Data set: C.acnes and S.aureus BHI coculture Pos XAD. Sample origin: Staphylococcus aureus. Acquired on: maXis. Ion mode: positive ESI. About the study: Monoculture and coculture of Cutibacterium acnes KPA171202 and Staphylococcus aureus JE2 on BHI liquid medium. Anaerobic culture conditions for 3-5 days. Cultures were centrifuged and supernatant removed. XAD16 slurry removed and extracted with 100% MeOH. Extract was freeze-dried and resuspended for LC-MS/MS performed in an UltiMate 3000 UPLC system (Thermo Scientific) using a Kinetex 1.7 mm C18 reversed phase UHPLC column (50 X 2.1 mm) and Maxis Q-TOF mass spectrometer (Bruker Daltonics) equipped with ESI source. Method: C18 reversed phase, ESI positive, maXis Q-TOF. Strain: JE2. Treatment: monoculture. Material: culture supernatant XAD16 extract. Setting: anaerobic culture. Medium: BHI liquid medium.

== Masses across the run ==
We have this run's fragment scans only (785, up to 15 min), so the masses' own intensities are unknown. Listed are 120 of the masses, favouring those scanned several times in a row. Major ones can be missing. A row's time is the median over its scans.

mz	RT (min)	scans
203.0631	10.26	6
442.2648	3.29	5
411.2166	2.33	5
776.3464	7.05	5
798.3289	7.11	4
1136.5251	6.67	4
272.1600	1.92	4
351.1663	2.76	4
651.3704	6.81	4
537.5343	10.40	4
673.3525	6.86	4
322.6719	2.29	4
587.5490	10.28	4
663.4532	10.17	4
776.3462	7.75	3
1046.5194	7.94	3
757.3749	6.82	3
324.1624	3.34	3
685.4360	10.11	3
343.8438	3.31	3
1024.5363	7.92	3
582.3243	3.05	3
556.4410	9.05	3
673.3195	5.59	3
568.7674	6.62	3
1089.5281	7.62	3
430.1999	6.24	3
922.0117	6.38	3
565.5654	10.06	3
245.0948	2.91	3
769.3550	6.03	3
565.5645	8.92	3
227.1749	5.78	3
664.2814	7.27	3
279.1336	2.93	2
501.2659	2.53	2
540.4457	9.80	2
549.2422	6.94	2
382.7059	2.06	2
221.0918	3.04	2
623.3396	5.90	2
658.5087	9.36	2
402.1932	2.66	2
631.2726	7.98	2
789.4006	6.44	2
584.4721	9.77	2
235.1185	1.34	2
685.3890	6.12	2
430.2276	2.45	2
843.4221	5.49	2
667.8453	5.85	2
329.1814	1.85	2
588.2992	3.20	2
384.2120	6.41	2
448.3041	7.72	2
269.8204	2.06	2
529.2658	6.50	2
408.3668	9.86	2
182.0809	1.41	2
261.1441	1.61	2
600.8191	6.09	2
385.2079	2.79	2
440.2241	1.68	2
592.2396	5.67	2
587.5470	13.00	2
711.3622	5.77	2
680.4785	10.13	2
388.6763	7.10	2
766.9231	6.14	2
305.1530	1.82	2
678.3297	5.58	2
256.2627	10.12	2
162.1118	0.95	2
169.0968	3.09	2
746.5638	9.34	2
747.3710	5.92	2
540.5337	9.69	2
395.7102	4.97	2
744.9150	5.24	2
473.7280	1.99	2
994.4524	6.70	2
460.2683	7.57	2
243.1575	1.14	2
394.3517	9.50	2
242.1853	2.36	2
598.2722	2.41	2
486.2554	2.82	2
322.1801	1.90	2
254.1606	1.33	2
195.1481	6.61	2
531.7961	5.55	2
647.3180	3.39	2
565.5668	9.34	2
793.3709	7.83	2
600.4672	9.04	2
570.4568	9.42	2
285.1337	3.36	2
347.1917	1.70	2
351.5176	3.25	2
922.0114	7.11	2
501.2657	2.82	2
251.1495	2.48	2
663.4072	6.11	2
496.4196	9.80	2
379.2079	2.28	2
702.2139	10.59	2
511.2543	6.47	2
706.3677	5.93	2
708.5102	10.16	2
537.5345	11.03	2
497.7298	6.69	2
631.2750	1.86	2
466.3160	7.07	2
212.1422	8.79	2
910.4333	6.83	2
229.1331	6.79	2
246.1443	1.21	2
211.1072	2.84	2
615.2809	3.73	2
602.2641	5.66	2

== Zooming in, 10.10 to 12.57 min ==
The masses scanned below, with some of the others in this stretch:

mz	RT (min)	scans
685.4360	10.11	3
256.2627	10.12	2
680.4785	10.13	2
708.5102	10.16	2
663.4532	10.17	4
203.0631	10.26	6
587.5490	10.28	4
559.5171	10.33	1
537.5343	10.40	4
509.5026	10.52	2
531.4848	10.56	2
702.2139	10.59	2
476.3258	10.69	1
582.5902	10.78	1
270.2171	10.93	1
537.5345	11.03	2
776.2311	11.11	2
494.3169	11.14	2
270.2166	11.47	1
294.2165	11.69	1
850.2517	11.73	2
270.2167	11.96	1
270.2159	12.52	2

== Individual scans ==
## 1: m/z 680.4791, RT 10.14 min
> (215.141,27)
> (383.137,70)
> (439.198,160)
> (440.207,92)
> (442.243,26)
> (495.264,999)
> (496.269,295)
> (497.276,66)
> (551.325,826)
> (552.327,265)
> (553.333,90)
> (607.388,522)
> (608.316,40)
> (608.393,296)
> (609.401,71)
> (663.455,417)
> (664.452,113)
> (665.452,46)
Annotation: [M+NH4]+ of C42H63O4P, probably Tris(2,4-di-tert-butylphenyl)phosphate, CC(C)(C)c1ccc(OP(=O)(Oc2ccc(C(C)(C)C)cc2C(C)(C)C)Oc2ccc(C(C)(C)C)cc2C(C)(C)C)c(C(C)(C)C)c1. (p = 0.80). Class: Organic phosphoric acids and derivatives.
Candidates for C42H63O4P [M+NH4]+, with the chance of each:
Tris(2,4-di-tert-butylphenyl)phosphate, CC(C)(C)c1ccc(OP(=O)(Oc2ccc(C(C)(C)C)cc2C(C)(C)C)Oc2ccc(C(C)(C)C)cc2C(C)(C)C)c(C(C)(C)C)c1 0.80
something else 0.20
Fragment ions:
m/z 663.455 C42H64O4P+ (NH3 lost)
m/z 609.401 C38H58O4P+ (C4H9N lost)
m/z 607.388 C38H56O4P+ (C4H11N lost)
m/z 551.325 C34H48O4P+
m/z 495.264 C30H40O4P+

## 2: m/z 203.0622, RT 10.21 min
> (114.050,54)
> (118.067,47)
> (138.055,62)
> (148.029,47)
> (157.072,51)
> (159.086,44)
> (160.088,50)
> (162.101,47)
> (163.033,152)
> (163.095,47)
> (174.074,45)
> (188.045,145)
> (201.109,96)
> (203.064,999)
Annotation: Ion formula C11H11N2S+; adduct and structure open. A better scan would help confirm this.

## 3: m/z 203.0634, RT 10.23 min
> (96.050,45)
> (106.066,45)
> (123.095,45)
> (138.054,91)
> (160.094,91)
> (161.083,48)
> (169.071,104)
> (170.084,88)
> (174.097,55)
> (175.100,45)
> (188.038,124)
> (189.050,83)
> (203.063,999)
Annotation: Ion formula probably C11H11N2S+.

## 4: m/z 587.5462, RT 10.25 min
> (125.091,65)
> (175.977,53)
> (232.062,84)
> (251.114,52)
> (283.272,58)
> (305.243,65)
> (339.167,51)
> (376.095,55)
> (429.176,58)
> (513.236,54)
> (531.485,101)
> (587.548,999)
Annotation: Ion formula C36H72N2NaO2+; adduct and structure open. Another ion of the same compound would help confirm this.

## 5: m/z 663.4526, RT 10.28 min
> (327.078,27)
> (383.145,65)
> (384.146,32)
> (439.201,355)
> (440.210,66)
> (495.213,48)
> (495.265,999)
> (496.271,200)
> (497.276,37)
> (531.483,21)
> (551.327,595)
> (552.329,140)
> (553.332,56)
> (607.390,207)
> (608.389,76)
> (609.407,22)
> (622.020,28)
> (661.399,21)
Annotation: Appears at about the same time as scan 1, and together they fit one molecule, C42H63O4P, as [M+NH4]+ there and [M+H]+ here. Level 2: Tris(2,4-di-tert-butylphenyl)phosphate | C42H63O4P | [M+H]+ | CC(C)(C)c1ccc(OP(=O)(Oc2ccc(C(C)(C)C)cc2C(C)(C)C)Oc2ccc(C(C)(C)C)cc2C(C)(C)C)c(C(C)(C)C)c1. Belongs to Organic acids and derivatives > Organic phosphoric acids and derivatives.
Fragment ions:
m/z 607.390 C38H56O4P+ (C4H8 lost)
m/z 551.327 C34H48O4P+
m/z 495.265 C30H40O4P+
m/z 439.201 C26H32O4P+

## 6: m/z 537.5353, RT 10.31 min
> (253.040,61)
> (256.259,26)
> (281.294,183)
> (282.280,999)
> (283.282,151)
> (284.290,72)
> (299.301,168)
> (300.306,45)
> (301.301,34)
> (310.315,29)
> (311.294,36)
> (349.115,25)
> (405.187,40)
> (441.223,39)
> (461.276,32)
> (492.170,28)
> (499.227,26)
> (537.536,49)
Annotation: Ion formula C34H69N2O2+; adduct and structure open. A better scan would help confirm this.

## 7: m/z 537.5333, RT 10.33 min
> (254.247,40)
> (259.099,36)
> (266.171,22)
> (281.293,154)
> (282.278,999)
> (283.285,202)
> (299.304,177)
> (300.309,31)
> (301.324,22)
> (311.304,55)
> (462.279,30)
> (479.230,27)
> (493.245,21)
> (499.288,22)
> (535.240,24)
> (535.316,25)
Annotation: Tentatively N-[2-(hexadecanoylamino)ethyl]hexadecanamide, CCCCCCCCCCCCCCCC(=O)NCCNC(=O)CCCCCCCCCCCCCCC or a related isomer (C34H68N2O2, [M+H]+). (p = 0.67). Class: Fatty Acyls.
Fragment ions:
m/z 311.304 C19H39N2O+
m/z 299.304 C18H39N2O+
m/z 282.278 C18H36NO+
m/z 281.293 C18H37N2+
m/z 254.247 C16H32NO+

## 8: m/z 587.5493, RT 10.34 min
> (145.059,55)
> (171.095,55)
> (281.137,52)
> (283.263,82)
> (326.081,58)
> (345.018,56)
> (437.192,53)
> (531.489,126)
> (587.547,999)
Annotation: Ion formula C36H72N2NaO2+; adduct and structure open. Another ion of the same compound would help confirm this.

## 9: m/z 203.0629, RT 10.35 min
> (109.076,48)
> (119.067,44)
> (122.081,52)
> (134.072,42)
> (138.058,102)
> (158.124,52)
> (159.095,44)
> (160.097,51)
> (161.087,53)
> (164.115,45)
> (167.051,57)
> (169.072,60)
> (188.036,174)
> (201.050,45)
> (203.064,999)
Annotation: Ion formula probably C11H11N2S+. A better scan would help confirm this.

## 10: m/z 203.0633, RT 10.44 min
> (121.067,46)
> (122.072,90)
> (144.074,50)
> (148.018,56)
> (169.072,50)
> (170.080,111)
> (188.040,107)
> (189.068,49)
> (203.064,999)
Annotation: Ion formula probably C11H11N2S+.

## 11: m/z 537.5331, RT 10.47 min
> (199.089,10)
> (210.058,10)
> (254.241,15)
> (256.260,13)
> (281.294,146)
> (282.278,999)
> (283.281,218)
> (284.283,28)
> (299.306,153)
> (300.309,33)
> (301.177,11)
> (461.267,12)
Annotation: Tentatively N-[2-(hexadecanoylamino)ethyl]hexadecanamide, CCCCCCCCCCCCCCCC(=O)NCCNC(=O)CCCCCCCCCCCCCCC or a related isomer (C34H68N2O2, [M+H]+). (p = 0.68). Class: Fatty Acyls.
Fragment ions:
m/z 299.306 C18H39N2O+
m/z 282.278 C18H36NO+
m/z 281.294 C18H37N2+

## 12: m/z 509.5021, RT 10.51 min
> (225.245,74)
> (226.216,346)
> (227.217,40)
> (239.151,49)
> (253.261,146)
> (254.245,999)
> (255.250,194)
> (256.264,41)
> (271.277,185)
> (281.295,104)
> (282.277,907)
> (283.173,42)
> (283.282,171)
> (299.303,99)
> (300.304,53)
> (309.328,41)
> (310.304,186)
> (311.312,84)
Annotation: Tentatively N-[2-(tetradecanoylamino)ethyl]hexadecanamide, CCCCCCCCCCCCCCCC(=O)NCCNC(=O)CCCCCCCCCCCCC or a related isomer (C32H64N2O2, [M+H]+). (p = 0.51). Class: Fatty Acyls.
Candidates for C32H64N2O2 [M+H]+, with the chance of each:
N-[2-(tetradecanoylamino)ethyl]hexadecanamide, CCCCCCCCCCCCCCCC(=O)NCCNC(=O)CCCCCCCCCCCCC 0.31
something else 0.69
Fragment ions:
m/z 299.303 C18H39N2O+
m/z 282.277 C18H36NO+
m/z 281.295 C18H37N2+
m/z 256.264 C16H34NO+
m/z 254.245 C16H32NO+
m/z 226.216 C14H28NO+

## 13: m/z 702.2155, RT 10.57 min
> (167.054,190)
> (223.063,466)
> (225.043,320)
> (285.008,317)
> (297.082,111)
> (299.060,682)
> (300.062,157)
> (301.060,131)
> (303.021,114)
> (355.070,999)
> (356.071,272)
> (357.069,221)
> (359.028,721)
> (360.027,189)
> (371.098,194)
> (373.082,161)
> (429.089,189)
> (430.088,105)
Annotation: Likely siloxane background ion. (p = 0.95)

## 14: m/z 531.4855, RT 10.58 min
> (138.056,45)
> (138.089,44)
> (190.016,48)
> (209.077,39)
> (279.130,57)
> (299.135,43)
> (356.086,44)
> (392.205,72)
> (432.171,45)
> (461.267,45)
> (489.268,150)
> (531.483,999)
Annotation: Appears at about the same time as scan 12, and the two masses fit one molecule, C32H64N2O2, as [M+H]+ there and [M+Na]+ here. So this ion is probably C32H64N2NaO2+.

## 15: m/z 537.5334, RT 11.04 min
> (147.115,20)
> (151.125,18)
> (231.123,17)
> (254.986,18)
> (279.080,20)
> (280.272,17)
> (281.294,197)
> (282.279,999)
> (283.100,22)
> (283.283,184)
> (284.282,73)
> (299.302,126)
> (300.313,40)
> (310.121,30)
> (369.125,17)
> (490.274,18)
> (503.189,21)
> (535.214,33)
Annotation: Tentatively N-[2-(hexadecanoylamino)ethyl]hexadecanamide, CCCCCCCCCCCCCCCC(=O)NCCNC(=O)CCCCCCCCCCCCCCC or a related isomer (C34H68N2O2, [M+H]+). (p = 0.67). Class: Fatty Acyls.
Fragment ions:
m/z 282.279 C18H36NO+
m/z 281.294 C18H37N2+

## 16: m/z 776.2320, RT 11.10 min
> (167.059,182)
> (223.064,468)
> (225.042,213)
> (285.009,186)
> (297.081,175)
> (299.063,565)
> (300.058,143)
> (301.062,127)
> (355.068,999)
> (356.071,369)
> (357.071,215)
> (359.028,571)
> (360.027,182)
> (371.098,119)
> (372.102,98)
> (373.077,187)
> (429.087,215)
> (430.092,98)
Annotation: Likely siloxane background ion. (p = 0.95)

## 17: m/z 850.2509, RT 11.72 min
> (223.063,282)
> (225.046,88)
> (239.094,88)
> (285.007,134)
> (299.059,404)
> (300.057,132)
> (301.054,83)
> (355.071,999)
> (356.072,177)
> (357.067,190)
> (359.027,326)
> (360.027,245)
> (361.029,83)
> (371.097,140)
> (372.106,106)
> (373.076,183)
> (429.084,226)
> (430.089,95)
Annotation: Likely siloxane background ion. (p = 0.95)

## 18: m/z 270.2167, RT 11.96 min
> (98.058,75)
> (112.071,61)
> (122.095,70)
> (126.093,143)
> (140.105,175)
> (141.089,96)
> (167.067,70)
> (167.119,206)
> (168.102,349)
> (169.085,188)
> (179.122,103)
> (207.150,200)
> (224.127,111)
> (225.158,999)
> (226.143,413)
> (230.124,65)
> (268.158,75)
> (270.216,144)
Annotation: Ion formula probably C14H28N3O2+. The call may need more than this one scan.

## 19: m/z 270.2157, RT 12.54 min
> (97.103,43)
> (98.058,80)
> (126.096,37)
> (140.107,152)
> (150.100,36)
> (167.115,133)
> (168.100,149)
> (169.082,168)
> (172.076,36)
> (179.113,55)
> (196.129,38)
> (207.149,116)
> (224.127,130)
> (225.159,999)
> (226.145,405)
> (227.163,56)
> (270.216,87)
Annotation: Precursor loses C2H7N to 225.159.

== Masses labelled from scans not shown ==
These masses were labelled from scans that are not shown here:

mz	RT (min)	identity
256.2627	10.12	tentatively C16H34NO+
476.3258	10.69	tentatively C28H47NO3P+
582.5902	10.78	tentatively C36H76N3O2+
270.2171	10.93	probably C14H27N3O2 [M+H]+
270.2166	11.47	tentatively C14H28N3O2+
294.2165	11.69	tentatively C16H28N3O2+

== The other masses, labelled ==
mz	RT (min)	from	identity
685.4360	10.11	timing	probably [M+Na]+ of the molecule that gives 663.4532 (putatively Tris(2,4-di-tert-butylphenyl)phosphate), usually a lab contaminant
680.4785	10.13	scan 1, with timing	probably [M+NH4]+ of the molecule that gives 663.4532 (putatively Tris(2,4-di-tert-butylphenyl)phosphate), usually a lab contaminant
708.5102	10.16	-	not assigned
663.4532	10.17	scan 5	putatively Tris(2,4-di-tert-butylphenyl)phosphate, C42H63O4P [M+H]+, usually a lab contaminant
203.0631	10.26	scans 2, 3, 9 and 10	probably C11H11N2S+
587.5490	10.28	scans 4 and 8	probably C36H72N2NaO2+
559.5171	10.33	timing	probably [M+Na]+ of the molecule that gives 537.5343 (tentatively N-[2-(hexadecanoylamino)ethyl]hexadecanamide or an isomer), usually a lab contaminant
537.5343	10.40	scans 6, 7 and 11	tentatively N-[2-(hexadecanoylamino)ethyl]hexadecanamide or an isomer, C34H68N2O2 [M+H]+, usually a lab contaminant
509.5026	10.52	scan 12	tentatively N-[2-(tetradecanoylamino)ethyl]hexadecanamide or an isomer, C32H64N2O2 [M+H]+, usually a lab contaminant
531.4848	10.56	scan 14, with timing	probably [M+Na]+ of the molecule that gives 509.5026 (C32H64N2O2), usually a lab contaminant
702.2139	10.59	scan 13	probably a siloxane background ion
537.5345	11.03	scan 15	tentatively N-[2-(hexadecanoylamino)ethyl]hexadecanamide or an isomer, C34H68N2O2 [M+H]+, usually a lab contaminant
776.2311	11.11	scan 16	probably a siloxane background ion
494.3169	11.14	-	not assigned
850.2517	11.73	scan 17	probably a siloxane background ion
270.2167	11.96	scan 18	tentatively C14H28N3O2+
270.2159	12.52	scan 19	not assigned

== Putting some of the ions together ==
- At 10.17 min, 3 masses probably come from one molecule, putatively Tris(2,4-di-tert-butylphenyl)phosphate (C42H63O4P), usually a lab contaminant: 663.4532 [M+H]+, 685.4360 [M+Na]+ and 680.4785 [M+NH4]+.
- At 10.40 min, 2 masses probably come from one molecule, tentatively N-[2-(hexadecanoylamino)ethyl]hexadecanamide or an isomer (C34H68N2O2), usually a lab contaminant: 537.5343 [M+H]+ and 559.5171 [M+Na]+.
- At 10.52 min, 2 masses probably come from one molecule, tentatively N-[2-(tetradecanoylamino)ethyl]hexadecanamide or an isomer (C32H64N2O2), usually a lab contaminant: 509.5026 [M+H]+ and 531.4848 [M+Na]+.